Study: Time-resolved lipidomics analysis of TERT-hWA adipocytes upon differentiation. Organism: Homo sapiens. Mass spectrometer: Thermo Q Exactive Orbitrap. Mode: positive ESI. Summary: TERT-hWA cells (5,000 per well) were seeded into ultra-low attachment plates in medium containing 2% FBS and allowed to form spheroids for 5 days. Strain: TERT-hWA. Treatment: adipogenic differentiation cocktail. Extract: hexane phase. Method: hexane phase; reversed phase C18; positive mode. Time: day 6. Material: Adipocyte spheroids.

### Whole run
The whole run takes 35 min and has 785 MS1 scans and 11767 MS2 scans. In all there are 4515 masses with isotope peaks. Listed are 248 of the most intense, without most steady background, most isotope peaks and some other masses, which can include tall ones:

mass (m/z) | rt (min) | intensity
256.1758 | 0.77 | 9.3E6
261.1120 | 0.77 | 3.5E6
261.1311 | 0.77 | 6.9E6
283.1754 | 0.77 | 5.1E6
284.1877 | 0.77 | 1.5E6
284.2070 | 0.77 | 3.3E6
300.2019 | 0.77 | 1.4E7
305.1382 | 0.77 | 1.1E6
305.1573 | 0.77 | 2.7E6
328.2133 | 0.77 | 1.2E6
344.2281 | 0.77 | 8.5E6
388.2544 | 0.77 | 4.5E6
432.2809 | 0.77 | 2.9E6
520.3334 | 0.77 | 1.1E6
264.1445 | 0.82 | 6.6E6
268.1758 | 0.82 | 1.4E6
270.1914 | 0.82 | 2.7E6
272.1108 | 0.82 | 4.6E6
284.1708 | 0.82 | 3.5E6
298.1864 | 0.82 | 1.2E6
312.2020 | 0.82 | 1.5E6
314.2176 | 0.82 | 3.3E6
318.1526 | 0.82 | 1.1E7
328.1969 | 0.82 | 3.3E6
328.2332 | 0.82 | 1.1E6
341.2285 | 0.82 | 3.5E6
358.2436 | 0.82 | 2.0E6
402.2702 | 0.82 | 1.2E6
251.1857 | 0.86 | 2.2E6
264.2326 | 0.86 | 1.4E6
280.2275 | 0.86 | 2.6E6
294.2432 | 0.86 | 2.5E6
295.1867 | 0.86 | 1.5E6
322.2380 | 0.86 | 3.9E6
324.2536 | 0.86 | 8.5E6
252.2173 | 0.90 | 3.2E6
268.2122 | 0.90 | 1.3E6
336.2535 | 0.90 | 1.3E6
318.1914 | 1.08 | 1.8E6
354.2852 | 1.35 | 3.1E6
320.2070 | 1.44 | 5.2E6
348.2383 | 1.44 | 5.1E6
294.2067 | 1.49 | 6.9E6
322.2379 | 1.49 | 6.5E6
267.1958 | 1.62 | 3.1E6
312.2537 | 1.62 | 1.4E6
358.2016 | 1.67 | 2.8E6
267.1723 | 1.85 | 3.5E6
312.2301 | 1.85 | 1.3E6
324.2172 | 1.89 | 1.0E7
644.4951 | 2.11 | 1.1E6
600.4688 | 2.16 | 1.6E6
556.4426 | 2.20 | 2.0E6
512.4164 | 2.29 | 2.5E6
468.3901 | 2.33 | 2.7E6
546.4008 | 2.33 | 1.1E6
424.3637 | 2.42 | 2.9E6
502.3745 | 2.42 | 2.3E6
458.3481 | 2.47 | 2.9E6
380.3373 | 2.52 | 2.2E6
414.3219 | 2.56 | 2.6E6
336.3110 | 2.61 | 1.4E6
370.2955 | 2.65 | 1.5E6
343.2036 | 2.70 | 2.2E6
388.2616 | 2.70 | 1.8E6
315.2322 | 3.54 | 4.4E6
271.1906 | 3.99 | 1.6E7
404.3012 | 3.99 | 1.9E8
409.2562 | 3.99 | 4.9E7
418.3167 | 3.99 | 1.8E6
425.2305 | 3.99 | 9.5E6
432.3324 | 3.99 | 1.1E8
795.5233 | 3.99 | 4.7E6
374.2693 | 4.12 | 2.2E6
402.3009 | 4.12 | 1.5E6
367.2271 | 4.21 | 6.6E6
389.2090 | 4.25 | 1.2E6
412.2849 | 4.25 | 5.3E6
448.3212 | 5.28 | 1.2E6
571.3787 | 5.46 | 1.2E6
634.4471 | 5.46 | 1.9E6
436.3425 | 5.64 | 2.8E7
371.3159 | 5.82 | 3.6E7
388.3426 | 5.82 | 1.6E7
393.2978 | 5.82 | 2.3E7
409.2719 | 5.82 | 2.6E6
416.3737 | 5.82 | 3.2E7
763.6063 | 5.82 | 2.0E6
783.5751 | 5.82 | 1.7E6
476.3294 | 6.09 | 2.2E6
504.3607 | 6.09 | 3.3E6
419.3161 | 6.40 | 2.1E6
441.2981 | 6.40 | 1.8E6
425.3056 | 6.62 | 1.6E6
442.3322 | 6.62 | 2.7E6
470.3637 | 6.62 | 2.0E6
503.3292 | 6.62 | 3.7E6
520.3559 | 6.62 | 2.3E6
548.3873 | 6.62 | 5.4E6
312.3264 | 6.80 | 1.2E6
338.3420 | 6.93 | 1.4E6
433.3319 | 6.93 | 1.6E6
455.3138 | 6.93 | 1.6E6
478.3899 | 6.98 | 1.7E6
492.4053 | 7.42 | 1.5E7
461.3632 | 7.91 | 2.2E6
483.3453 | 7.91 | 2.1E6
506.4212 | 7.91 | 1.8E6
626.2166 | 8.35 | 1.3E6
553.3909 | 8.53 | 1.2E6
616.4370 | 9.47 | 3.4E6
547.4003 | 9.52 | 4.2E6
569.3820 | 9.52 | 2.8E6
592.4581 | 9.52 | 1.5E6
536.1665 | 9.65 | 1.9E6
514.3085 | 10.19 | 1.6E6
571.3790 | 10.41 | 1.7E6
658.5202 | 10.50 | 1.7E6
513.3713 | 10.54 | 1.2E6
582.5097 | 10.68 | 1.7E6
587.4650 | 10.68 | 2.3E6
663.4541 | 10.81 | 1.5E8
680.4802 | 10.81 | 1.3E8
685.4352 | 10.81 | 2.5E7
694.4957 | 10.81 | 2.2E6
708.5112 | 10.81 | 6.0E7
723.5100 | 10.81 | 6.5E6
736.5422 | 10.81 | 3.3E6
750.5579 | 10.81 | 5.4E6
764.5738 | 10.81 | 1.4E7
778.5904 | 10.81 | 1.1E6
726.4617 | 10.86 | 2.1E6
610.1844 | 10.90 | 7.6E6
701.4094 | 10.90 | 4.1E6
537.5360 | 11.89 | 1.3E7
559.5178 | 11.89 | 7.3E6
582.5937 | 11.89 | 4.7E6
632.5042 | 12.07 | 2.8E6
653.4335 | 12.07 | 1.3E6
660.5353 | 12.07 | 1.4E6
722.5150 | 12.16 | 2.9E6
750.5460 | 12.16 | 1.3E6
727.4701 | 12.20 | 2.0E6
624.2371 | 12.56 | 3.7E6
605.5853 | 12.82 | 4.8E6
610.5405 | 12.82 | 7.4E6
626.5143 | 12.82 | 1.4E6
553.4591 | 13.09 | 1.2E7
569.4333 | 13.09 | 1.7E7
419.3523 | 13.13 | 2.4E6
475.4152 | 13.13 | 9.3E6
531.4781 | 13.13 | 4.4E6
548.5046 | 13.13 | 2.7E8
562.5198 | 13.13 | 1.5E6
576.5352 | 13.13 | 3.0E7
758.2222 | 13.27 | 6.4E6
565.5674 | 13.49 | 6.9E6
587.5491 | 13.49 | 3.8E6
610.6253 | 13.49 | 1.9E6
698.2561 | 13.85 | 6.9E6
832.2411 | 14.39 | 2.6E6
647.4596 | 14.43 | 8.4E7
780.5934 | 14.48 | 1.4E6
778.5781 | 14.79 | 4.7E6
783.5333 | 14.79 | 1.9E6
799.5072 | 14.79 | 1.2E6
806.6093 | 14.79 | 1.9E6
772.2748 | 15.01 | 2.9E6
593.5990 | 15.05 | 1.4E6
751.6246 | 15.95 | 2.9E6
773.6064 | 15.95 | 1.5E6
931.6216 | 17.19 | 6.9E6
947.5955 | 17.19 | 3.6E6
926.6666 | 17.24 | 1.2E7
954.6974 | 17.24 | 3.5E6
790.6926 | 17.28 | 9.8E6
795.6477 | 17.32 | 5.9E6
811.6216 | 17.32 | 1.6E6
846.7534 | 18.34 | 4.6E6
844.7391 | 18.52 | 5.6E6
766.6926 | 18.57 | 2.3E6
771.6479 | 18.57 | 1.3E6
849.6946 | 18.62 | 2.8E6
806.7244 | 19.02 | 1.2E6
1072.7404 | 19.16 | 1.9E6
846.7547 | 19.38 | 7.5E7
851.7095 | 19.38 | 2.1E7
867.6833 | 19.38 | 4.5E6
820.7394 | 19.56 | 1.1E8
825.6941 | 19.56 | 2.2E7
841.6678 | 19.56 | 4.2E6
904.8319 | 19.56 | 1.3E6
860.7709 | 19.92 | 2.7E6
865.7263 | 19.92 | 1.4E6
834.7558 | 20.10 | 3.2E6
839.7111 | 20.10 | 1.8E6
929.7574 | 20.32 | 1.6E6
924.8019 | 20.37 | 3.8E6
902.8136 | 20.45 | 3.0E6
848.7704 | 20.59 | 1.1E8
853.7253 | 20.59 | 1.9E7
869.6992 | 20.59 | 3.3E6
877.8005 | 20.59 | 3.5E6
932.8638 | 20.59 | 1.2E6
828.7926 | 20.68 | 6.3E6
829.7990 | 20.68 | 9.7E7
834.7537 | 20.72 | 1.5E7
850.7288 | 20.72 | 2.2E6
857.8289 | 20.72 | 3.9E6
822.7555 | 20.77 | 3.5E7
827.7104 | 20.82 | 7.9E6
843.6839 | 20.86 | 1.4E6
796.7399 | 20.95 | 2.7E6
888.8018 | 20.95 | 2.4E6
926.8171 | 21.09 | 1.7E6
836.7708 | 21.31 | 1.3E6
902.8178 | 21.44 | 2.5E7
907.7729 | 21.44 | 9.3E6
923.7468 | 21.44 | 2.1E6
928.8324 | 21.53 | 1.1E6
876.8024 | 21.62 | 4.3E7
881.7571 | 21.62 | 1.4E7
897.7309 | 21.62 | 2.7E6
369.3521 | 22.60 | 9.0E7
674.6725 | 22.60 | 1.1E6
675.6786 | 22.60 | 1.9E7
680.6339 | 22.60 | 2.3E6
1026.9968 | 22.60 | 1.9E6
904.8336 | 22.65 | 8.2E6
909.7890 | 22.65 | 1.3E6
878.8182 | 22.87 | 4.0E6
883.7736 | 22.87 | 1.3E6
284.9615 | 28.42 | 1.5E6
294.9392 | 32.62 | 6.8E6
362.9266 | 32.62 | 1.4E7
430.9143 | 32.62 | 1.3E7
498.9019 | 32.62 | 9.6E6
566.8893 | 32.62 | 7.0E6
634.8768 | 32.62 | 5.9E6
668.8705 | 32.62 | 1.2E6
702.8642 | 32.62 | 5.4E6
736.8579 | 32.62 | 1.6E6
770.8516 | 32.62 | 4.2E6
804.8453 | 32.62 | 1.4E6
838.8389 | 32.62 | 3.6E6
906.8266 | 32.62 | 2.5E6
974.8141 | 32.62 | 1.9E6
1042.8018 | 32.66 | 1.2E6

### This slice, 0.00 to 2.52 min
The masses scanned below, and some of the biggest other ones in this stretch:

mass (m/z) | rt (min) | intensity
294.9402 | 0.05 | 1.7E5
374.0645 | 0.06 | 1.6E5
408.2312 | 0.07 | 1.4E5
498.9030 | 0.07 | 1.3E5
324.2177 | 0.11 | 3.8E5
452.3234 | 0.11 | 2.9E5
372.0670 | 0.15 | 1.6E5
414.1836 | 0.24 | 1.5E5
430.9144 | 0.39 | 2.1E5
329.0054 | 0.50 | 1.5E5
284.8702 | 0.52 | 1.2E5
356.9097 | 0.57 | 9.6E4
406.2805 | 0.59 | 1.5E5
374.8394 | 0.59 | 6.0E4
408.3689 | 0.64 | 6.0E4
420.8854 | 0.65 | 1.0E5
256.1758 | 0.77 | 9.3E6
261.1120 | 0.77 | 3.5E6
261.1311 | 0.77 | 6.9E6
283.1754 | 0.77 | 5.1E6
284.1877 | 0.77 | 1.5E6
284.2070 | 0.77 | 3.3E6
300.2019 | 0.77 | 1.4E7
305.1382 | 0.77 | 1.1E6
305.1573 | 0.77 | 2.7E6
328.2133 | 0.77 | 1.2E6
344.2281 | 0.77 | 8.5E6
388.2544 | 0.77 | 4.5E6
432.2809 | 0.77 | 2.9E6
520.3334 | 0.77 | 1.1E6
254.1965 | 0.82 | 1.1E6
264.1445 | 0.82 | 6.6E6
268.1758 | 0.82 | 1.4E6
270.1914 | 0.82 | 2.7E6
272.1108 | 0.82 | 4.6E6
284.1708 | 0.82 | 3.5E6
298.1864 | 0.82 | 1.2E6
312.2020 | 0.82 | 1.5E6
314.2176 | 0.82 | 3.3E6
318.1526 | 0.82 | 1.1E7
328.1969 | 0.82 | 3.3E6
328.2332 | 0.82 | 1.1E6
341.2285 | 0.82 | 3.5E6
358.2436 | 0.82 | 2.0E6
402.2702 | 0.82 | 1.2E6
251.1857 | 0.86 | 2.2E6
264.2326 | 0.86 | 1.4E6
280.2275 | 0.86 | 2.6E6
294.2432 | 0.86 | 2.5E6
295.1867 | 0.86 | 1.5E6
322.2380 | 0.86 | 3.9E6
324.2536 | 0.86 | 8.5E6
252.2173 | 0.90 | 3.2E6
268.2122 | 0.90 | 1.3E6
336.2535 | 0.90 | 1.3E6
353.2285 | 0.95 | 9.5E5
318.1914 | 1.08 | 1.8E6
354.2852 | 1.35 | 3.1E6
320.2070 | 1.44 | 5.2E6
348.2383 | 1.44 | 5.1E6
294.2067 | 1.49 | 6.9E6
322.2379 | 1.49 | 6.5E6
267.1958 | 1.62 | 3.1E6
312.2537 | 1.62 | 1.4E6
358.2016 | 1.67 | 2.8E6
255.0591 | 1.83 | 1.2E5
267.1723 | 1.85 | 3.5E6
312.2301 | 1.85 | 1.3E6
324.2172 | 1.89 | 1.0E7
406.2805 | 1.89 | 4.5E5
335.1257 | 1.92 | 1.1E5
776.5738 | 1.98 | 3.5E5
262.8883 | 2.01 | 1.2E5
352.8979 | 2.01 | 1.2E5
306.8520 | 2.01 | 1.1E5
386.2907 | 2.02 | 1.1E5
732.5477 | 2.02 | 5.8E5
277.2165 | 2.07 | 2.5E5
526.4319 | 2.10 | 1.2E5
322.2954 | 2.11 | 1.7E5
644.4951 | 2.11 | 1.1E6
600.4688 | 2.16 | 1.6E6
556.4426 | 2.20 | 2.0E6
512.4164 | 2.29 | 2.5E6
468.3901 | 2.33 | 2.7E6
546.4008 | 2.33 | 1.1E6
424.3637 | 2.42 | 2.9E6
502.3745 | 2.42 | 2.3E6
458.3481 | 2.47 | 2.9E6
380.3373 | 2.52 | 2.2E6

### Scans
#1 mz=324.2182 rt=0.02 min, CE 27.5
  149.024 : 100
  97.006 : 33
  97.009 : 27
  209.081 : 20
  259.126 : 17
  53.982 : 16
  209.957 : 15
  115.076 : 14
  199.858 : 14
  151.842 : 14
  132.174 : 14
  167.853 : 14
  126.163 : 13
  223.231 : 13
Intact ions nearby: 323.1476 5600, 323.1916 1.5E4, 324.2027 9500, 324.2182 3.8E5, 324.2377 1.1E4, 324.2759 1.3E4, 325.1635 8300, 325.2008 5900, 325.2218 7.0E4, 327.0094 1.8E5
Ion formula C18H30NO4+; adduct and structure open. A better scan would help confirm this. Some main peaks are unassigned, so the spectrum may be mixed.

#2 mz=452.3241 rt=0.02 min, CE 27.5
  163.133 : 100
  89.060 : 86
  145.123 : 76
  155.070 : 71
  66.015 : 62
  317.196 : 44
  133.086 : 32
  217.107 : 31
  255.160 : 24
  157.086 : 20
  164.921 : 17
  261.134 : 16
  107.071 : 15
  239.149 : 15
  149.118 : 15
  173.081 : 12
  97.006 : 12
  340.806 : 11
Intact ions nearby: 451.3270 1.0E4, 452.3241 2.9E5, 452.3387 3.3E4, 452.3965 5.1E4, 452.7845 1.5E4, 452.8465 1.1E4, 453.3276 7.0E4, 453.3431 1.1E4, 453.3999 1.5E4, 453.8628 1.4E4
[M+NH4]+ of C22H42O8; best candidate, uncertain: Bis[2-(2-butoxyethoxy)ethyl] hexandioate, CCCCOCCOCCOC(=O)CCCCC(=O)OCCOCCOCCCC.
Peak assignments: 89.060: C4H9O2+; 107.071: C4H11O3+; 133.086: C6H13O3+; 145.123: C8H17O2+; 149.118: C7H17O3+; 155.070: C8H11O3+; 157.086: C8H13O3+; 163.133: C8H19O3+; 173.081: C8H13O4+; 217.107: C10H17O5+; 239.149: C10H23O6+
Structure candidates for C22H42O8 [M+NH4]+, most likely first: Bis[2-(2-butoxyethoxy)ethyl] hexandioate, CCCCOCCOCCOC(=O)CCCCC(=O)OCCOCCOCCCC (70%); not listed (30%)

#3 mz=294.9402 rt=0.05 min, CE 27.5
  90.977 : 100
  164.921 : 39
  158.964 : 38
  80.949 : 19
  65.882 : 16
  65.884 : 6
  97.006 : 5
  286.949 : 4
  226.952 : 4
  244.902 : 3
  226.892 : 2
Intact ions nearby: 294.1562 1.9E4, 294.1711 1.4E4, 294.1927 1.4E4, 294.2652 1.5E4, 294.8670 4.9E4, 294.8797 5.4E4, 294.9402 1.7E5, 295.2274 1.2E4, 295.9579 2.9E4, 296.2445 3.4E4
Reads as salt cluster ion.

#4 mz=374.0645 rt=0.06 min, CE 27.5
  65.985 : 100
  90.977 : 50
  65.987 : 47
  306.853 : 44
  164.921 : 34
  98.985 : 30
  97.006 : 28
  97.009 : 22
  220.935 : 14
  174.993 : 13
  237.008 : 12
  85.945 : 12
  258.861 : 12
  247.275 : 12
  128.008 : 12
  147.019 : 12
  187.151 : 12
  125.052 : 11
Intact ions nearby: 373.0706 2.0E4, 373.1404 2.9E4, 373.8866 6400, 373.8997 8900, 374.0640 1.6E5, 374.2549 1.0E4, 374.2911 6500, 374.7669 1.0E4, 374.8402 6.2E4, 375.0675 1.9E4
Reads as inorganic or metal-containing ion.

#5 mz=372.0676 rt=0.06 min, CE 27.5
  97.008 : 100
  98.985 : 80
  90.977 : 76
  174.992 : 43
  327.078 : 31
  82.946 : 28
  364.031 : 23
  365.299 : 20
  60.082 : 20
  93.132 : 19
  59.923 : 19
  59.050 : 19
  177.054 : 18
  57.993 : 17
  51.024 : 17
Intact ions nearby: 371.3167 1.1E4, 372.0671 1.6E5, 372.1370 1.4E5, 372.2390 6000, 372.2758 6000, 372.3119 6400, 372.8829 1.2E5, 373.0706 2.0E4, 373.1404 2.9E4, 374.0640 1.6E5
Ranked ion formulas (unconfirmed): C15H19NO6PS+ 0.15. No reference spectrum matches. The spectrum may be mixed.

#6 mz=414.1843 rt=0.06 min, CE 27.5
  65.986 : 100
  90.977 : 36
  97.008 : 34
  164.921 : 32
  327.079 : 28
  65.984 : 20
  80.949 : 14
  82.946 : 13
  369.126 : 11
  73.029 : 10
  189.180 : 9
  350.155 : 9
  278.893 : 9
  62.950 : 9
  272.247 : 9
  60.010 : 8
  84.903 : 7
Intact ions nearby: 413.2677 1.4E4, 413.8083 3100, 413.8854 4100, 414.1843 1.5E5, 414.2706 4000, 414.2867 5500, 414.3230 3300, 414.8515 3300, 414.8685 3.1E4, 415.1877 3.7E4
Losses from the precursor: C2H7N to 369.126. Fragments with one fitting formula: 73.029 C3H5O2+. No formula scored well. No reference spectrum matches.

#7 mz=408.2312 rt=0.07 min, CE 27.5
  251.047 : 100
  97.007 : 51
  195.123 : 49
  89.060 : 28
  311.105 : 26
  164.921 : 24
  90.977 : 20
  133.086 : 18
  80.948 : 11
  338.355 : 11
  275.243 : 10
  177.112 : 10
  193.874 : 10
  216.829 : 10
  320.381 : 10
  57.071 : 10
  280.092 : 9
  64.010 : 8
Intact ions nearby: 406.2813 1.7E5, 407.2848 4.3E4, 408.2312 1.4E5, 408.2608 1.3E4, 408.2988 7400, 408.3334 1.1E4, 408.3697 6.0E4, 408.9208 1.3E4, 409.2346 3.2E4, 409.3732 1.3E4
Fragments with one fitting formula: 133.086 C6H13O3+, 89.060 C4H9O2+. Often a marker: 133.086 (polyethylene glycol unit), 89.060 (polyethylene glycol unit); isomers are possible. No formula scored well. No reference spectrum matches.

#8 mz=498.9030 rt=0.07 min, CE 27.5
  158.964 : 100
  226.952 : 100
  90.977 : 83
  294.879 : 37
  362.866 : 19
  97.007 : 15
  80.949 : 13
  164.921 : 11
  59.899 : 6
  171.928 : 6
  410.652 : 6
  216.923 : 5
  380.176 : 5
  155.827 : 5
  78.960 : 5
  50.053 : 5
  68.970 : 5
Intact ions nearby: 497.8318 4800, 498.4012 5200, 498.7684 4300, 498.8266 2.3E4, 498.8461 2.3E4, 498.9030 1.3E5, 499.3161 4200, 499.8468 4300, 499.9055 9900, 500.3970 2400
Reads as salt cluster ion.

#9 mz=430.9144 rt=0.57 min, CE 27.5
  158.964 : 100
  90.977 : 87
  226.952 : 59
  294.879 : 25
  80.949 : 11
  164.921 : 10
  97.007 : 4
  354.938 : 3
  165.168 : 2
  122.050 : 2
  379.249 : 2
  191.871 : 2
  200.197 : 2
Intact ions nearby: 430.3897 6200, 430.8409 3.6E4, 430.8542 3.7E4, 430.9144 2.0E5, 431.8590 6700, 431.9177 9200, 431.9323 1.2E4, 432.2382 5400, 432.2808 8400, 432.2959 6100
Reads as salt cluster ion.

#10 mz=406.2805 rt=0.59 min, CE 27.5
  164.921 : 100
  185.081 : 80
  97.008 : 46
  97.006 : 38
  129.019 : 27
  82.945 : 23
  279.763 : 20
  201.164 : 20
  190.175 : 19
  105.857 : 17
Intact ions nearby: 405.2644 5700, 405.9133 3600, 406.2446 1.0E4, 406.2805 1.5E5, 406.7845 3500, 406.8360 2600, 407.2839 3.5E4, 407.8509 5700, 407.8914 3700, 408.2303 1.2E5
Ion formula probably C20H40NO7+. The call may need more than this one scan. Some main peaks are unassigned, so the spectrum may be mixed.

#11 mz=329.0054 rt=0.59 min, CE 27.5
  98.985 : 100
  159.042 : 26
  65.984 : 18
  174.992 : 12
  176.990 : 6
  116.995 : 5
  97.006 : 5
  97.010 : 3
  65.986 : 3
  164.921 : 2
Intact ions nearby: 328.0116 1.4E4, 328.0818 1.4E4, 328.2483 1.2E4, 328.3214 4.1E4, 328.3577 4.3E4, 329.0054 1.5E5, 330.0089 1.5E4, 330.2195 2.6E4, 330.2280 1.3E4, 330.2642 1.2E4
Ion formula probably C9H19Cl3O4P+. What was isolated is the M+2 isotope of that ion.

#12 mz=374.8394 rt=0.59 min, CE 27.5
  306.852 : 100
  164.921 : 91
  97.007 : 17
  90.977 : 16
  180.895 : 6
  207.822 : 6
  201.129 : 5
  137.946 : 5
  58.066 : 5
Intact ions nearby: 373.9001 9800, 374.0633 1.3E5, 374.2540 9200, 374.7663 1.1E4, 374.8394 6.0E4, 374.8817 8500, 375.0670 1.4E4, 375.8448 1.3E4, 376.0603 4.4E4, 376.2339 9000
Reads as inorganic or metal-containing ion.

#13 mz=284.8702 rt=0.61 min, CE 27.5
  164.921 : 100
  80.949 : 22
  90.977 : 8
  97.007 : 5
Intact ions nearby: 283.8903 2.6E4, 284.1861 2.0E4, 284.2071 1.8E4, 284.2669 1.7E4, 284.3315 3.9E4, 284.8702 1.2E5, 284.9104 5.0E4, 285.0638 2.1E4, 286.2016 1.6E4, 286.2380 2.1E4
Reads as inorganic or metal-containing ion. The spectrum may be mixed.

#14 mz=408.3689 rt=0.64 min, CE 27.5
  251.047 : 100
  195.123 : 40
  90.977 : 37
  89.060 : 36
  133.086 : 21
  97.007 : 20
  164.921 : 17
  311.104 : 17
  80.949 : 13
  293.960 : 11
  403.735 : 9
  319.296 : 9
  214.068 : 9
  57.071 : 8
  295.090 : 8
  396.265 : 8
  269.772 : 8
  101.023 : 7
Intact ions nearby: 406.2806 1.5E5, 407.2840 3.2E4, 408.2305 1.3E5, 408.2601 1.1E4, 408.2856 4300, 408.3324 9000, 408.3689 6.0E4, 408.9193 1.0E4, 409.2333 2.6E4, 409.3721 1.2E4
Ion formula probably C22H50NO5+. Some main peaks are unassigned, so the spectrum may be mixed. The spectrum may be mixed.

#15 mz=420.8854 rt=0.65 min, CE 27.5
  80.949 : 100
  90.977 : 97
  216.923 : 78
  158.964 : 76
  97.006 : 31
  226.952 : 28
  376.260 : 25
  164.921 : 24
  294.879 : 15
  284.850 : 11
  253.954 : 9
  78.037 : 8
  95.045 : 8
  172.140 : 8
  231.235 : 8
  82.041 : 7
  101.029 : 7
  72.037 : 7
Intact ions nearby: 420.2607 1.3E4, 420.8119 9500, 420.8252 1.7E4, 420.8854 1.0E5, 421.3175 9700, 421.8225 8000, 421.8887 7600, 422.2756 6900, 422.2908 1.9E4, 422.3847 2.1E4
Reads as inorganic or metal-containing ion.

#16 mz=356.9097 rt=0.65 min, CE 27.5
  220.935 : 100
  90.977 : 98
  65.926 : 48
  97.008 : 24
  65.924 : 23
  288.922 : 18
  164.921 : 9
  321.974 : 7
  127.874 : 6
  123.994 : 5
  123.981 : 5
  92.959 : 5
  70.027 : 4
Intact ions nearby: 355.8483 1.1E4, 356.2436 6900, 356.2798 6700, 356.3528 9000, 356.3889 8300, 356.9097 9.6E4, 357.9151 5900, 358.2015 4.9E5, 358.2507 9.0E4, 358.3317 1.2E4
Reads as inorganic or metal-containing ion.

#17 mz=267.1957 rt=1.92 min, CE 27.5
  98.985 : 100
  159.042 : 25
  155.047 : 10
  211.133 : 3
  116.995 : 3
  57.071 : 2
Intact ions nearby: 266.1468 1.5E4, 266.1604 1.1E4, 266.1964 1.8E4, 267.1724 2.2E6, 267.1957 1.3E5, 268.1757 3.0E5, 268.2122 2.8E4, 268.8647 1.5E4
Ion formula C16H27O3+; adduct and structure open. A better scan would help confirm this. Some main peaks are unassigned, so the spectrum may be mixed. The spectrum may be mixed.

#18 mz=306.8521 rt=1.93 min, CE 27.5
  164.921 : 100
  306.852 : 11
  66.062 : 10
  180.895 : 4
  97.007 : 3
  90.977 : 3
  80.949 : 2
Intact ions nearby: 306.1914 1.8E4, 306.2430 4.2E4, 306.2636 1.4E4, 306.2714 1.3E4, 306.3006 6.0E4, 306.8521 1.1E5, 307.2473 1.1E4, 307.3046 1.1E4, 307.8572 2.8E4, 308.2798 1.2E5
Reads as inorganic or metal-containing ion.

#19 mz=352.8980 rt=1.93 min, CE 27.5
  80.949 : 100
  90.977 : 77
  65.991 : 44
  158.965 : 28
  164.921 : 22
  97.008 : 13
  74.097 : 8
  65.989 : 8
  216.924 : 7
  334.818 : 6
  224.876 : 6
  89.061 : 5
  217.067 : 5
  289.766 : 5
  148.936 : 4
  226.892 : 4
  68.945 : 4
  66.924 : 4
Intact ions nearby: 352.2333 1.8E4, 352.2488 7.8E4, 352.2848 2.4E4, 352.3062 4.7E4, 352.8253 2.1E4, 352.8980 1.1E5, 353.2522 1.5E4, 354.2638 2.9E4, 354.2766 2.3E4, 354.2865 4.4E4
Reads as inorganic or metal-containing ion.

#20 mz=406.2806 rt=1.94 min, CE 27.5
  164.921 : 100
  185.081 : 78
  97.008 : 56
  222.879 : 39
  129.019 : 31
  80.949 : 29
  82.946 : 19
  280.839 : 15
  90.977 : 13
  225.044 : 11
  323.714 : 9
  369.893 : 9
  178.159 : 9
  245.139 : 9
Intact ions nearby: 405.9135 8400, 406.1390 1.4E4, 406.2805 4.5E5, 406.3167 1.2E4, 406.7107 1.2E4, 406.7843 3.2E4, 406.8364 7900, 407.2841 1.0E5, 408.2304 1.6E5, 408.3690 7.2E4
Ion formula probably C20H40NO7+. Some main peaks are unassigned, so the spectrum may be mixed.

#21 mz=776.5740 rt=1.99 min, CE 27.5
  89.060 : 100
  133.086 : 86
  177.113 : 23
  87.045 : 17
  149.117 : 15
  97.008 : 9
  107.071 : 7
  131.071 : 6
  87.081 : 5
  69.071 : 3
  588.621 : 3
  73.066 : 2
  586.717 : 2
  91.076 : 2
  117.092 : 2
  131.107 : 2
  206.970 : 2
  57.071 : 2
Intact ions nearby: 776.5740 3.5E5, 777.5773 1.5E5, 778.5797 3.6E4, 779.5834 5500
Ion formula probably C38H82NO14+. Likely class: Organooxygen compounds.
Peak assignments: 87.045: C4H7O2+; 87.081: C5H11O+; 89.060: C4H9O2+; 107.071: C4H11O3+; 131.071: C6H11O3+; 133.086: C6H13O3+; 149.117: C7H17O3+; 177.113: C8H17O4+
Structure candidates for C38H78O14 [M+NH4]+, most likely first: CCCCCCCCCCCCOCCOCCOCCOCCOCCOCCOCCOCCOCCOCCOCCOCCOCCO (42%); not listed (58%)

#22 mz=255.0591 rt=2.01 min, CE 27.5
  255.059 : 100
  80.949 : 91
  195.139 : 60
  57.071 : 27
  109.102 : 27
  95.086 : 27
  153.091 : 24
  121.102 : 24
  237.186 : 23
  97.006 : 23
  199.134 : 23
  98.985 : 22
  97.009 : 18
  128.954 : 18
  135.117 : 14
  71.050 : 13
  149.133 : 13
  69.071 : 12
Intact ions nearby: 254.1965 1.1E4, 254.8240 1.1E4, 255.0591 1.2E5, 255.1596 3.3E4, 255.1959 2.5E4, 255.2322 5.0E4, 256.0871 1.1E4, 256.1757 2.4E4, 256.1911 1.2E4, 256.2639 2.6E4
No formula scored well. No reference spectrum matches. The spectrum may be mixed.

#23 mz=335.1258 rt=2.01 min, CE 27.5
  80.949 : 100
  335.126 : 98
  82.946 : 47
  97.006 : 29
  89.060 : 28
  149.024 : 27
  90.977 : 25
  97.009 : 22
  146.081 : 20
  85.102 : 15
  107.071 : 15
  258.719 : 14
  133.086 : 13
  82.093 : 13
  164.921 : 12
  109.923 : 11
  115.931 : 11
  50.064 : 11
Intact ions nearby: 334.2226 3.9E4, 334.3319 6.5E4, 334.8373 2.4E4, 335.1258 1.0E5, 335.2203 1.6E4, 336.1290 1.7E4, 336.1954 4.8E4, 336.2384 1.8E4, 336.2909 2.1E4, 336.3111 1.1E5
Ion formula C19H20NaO4+; adduct and structure open. This ion alone may not settle the call. Some main peaks are unassigned, so the spectrum may be mixed.

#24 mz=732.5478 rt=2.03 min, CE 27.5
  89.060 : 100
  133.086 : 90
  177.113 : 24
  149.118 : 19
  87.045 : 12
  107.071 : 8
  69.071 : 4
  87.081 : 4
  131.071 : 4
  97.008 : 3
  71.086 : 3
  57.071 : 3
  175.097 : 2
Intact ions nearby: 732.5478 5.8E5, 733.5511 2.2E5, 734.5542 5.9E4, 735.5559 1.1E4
Tentatively CCCCCCCCCCCCOCCOCCOCCOCCOCCOCCOCCOCCOCCOCCOCCOCCO or a related isomer (C36H74O13, [M+NH4]+). Likely class: Organooxygen compounds.
Peak assignments: 69.071: C5H9+; 87.045: C4H7O2+; 87.081: C5H11O+; 89.060: C4H9O2+; 107.071: C4H11O3+; 133.086: C6H13O3+; 149.118: C7H17O3+; 177.113: C8H17O4+

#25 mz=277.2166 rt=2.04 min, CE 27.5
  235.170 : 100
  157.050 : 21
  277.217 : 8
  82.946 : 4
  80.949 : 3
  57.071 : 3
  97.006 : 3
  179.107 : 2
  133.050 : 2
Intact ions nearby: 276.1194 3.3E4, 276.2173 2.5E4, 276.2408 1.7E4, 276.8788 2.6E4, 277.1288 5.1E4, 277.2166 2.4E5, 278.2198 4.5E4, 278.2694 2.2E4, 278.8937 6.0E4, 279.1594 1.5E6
Losses from the precursor: C3H6 to 235.170. Ranked ion formulas (unconfirmed): C18H29O2+ 0.55. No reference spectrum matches.

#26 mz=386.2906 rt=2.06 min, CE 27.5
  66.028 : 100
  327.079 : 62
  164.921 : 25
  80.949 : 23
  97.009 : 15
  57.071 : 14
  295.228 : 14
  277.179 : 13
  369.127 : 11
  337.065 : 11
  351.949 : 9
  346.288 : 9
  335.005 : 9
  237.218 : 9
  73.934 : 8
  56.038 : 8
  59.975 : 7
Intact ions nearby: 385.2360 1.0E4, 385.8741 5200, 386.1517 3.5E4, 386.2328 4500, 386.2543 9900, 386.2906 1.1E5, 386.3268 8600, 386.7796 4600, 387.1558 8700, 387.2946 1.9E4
Ion formula probably C21H40NO5+. This ion alone may not settle the call. Some main peaks are unassigned, so the spectrum may be mixed.

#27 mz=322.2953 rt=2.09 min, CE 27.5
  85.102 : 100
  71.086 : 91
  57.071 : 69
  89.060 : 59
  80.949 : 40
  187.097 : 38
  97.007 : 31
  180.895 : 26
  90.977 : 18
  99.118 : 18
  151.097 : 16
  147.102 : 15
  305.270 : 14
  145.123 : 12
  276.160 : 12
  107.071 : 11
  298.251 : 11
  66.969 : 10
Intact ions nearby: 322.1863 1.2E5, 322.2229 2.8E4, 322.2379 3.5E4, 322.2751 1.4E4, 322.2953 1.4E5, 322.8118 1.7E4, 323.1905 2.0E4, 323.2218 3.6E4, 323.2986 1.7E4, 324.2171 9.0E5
C17H40NO4+; most likely C17H36O4 as [M+NH4]+. No structure assigned. Likely class: Organooxygen compounds. The spectrum may be mixed.
Peak assignments: 57.071: C4H9+; 71.086: C5H11+; 85.102: C6H13+; 99.118: C7H15+; 107.071: C4H11O3+; 145.123: C8H17O2+; 147.102: C7H15O3+; 151.097: C6H15O4+; 305.270: C17H37O4+ (NH3 lost)
Structure candidates for C17H36O4 [M+NH4]+, most likely first: 2-[2-(2-undecoxyethoxy)ethoxy]ethanol, CCCCCCCCCCCOCCOCCOCCO (24%); 2-[2-[2-(4-methyldecoxy)ethoxy]ethoxy]ethanol, CCCCCCC(C)CCCOCCOCCOCCO (9%); 2-[2-[2-(8-methyldecoxy)ethoxy]ethoxy]ethanol, CCC(C)CCCCCCCOCCOCCOCCO (5%); 2-[2-[2-(3-methyldecoxy)ethoxy]ethoxy]ethanol, CCCCCCCC(C)CCOCCOCCOCCO (4%); not listed (58%)

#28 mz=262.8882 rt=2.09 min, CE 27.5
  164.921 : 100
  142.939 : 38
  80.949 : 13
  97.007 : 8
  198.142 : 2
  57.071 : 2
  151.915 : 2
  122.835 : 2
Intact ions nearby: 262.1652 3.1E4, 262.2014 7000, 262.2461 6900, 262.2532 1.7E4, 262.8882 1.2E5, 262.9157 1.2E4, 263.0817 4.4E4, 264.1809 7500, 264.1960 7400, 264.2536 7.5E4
Reads as inorganic or metal-containing ion.

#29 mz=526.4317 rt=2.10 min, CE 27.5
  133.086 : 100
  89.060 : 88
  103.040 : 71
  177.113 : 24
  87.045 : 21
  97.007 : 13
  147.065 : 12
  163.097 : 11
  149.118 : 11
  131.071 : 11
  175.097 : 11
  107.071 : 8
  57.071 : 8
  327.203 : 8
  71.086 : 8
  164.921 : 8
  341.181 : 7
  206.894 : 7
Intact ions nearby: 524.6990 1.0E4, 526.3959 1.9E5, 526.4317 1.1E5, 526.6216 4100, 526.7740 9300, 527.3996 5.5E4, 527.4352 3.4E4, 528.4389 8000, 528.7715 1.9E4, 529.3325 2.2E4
Tentatively CCCCCCCCCCCCCOCCOCCOCCOCCOCCOCCOCCO or a related isomer (C27H56O8, [M+NH4]+). Likely class: Organooxygen compounds. The spectrum may be mixed.
Peak assignments: 57.071: C4H9+; 71.086: C5H11+; 87.045: C4H7O2+; 103.040: C4H7O3+; 107.071: C4H11O3+; 131.071: C6H11O3+; 147.065: C6H11O4+; 149.118: C7H17O3+; 163.097: C7H15O4+; 175.097: C8H15O4+; 327.203: C14H31O8+

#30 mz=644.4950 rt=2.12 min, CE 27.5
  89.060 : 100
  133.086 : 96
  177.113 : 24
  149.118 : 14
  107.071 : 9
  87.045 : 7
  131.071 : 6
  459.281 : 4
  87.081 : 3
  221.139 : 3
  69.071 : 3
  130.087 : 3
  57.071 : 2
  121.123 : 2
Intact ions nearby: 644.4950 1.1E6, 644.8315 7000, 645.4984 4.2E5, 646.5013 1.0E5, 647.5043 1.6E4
C32H70NO11+; most likely C32H66O11 as [M+NH4]+. No structure assigned. Likely class: Organooxygen compounds.
Peak assignments: 87.045: C4H7O2+; 89.060: C4H9O2+; 107.071: C4H11O3+; 131.071: C6H11O3+; 133.086: C6H13O3+; 149.118: C7H17O3+; 177.113: C8H17O4+; 459.281: C20H43O11+
Structure candidates for C32H66O11 [M+NH4]+, most likely first: CCCCCCCCCCCCOCCOCCOCCOCCOCCOCCOCCOCCOCCOCCO (37%); CC(C)CC(C)CC(CC(C)C)OCCOCCOCCOCCOCCOCCOCCOCCOCCOCCO (6%); CCCCCCCCCCC(C)OCCOCCOCCOCCOCCOCCOCCOCCOCCOCCO (in silico) (4%); not listed (53%)

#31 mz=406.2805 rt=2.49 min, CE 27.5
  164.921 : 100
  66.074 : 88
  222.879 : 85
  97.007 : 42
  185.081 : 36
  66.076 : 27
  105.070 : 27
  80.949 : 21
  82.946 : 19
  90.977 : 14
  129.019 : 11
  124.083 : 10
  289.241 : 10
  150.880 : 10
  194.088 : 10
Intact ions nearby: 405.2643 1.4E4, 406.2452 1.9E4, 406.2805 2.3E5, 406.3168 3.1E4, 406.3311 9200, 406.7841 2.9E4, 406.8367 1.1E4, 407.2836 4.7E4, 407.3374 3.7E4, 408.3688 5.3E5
Ion formula probably C20H40NO7+. Some main peaks are unassigned, so the spectrum may be mixed.

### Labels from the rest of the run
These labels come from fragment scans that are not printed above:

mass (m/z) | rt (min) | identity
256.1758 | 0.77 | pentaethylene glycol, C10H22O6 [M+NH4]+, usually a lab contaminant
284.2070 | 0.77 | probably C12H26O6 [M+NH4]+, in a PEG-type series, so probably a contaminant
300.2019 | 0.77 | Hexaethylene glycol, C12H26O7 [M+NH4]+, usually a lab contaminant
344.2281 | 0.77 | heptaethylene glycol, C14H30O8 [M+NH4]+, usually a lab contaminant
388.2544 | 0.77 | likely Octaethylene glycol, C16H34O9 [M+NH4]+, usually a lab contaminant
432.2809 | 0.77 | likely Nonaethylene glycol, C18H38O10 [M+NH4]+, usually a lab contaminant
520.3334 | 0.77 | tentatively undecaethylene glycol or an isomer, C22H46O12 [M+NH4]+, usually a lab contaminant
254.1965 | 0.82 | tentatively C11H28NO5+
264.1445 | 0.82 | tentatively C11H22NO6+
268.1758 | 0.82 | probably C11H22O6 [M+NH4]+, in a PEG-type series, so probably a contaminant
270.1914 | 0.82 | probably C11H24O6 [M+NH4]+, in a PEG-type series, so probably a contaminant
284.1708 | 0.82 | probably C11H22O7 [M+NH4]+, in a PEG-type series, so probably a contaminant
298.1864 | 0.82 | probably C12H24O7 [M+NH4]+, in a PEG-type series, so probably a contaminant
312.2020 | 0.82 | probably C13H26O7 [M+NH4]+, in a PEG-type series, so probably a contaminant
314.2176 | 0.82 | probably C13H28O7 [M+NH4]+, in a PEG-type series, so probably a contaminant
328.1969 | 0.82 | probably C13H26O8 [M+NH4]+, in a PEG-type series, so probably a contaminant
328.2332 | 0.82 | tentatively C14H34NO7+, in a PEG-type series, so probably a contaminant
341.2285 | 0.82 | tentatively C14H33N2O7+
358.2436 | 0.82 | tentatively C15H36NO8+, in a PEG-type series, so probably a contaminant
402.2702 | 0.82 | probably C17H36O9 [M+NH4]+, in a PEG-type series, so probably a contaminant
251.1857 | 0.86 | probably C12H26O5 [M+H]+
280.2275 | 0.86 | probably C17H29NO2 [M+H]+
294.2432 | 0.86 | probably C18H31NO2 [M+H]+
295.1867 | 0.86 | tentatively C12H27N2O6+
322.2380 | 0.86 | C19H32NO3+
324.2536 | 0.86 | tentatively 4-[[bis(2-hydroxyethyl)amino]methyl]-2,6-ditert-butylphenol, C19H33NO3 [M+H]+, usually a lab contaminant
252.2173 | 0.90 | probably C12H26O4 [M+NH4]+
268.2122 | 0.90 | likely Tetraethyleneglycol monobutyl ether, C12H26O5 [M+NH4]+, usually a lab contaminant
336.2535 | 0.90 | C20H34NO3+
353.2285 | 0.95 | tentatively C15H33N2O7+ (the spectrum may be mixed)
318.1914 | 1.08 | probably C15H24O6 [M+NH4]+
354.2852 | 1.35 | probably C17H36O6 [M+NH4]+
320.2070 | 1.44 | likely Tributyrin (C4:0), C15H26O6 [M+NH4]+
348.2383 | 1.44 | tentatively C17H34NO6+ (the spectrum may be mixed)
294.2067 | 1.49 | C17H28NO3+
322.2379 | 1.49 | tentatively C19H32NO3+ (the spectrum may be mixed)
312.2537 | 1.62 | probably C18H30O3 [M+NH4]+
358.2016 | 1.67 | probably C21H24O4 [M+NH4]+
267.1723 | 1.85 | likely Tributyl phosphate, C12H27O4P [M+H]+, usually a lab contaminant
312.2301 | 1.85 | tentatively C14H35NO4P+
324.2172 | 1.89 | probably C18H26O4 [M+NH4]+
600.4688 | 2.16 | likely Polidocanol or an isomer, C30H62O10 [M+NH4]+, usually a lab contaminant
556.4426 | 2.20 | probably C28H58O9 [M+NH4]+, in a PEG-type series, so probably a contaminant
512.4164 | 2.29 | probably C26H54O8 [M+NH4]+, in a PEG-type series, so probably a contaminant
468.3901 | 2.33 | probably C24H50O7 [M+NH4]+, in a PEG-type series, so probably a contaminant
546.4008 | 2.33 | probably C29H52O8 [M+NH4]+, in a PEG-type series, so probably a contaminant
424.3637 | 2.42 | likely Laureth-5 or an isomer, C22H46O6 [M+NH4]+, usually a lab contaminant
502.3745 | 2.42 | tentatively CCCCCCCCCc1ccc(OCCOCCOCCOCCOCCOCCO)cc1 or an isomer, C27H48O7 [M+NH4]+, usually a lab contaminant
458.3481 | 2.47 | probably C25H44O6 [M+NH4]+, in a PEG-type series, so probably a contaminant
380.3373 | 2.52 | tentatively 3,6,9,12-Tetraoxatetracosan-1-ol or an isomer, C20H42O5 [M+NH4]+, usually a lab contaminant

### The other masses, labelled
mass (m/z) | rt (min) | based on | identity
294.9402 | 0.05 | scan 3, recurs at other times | probably a salt cluster ion (perhaps background, or a peak's tail)
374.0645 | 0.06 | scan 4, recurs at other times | probably an inorganic or metal-containing ion (perhaps background, or a peak's tail)
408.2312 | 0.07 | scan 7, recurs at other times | unassigned (perhaps background, or a peak's tail)
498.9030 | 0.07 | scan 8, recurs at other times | probably a salt cluster ion (perhaps background, or a peak's tail)
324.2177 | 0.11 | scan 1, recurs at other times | probably C18H30NO4+ (the spectrum may be mixed) (perhaps background, or a peak's tail)
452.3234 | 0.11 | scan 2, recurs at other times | tentatively Bis[2-(2-butoxyethoxy)ethyl] hexandioate, C22H42O8 [M+NH4]+, usually a lab contaminant (perhaps background, or a peak's tail)
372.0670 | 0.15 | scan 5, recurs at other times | unassigned (perhaps background, or a peak's tail)
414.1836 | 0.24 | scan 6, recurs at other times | unassigned (perhaps background, or a peak's tail)
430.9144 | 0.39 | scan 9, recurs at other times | probably a salt cluster ion (perhaps background, or a peak's tail)
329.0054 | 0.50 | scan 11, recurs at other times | perhaps an isotope peak of C9H19Cl3O4P+ (perhaps background, or a peak's tail)
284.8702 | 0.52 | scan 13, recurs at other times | probably an inorganic or metal-containing ion (perhaps background, or a peak's tail)
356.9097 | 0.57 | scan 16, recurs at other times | probably an inorganic or metal-containing ion (perhaps background, or a peak's tail)
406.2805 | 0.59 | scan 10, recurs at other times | tentatively C20H40NO7+ (the spectrum may be mixed) (perhaps background, or a peak's tail)
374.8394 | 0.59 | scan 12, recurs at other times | probably an inorganic or metal-containing ion (perhaps background, or a peak's tail)
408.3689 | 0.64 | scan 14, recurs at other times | tentatively C22H50NO5+ (the spectrum may be mixed) (perhaps background, or a peak's tail)
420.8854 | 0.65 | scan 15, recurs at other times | probably an inorganic or metal-containing ion (perhaps background, or a peak's tail)
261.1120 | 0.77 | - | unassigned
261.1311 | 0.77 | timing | probably [M+Na]+ of the molecule that gives 256.1758 (pentaethylene glycol), usually a lab contaminant
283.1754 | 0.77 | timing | probably [M+H]+ of the molecule that gives 300.2019 (Hexaethylene glycol), usually a lab contaminant
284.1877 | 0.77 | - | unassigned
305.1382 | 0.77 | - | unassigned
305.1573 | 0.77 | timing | probably [M+Na]+ of the molecule that gives 300.2019 (Hexaethylene glycol), usually a lab contaminant
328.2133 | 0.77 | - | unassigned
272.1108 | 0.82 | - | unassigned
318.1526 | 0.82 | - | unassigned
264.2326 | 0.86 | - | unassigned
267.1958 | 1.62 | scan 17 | probably C16H27O3+ (the spectrum may be mixed)
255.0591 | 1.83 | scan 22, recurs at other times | unassigned (perhaps background, or a peak's tail)
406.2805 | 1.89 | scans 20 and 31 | tentatively C20H40NO7+ (the spectrum may be mixed)
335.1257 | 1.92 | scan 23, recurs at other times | probably C19H20NaO4+ (the spectrum may be mixed) (perhaps background, or a peak's tail)
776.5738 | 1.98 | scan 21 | tentatively C38H82NO14+, in a PEG-type series, so probably a contaminant
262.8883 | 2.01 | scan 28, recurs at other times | probably an inorganic or metal-containing ion (perhaps background, or a peak's tail)
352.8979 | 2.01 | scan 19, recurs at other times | probably an inorganic or metal-containing ion (perhaps background, or a peak's tail)
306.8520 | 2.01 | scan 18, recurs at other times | probably an inorganic or metal-containing ion (perhaps background, or a peak's tail)
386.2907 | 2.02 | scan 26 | tentatively C21H40NO5+ (the spectrum may be mixed)
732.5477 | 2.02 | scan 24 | tentatively CCCCCCCCCCCCOCCOCCOCCOCCOCCOCCOCCOCCOCCOCCOCCOCCO or an isomer, C36H74O13 [M+NH4]+, usually a lab contaminant
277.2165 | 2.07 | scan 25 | unassigned
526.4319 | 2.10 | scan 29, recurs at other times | tentatively CCCCCCCCCCCCCOCCOCCOCCOCCOCCOCCOCCO or an isomer, C27H56O8 [M+NH4]+ (the spectrum may be mixed), usually a lab contaminant (perhaps background, or a peak's tail)
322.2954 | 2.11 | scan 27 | probably C17H36O4 [M+NH4]+ (the spectrum may be mixed)
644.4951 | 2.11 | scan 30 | probably C32H66O11 [M+NH4]+, in a PEG-type series, so probably a contaminant

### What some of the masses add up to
- At 0.77 min, 3 masses probably come from one molecule, Hexaethylene glycol (C12H26O7), usually a lab contaminant: 300.2019 [M+NH4]+, 283.1754 [M+H]+ and 305.1573 [M+Na]+.
- At 0.77 min, 2 masses probably come from one molecule, pentaethylene glycol (C10H22O6), usually a lab contaminant: 256.1758 [M+NH4]+ and 261.1311 [M+Na]+.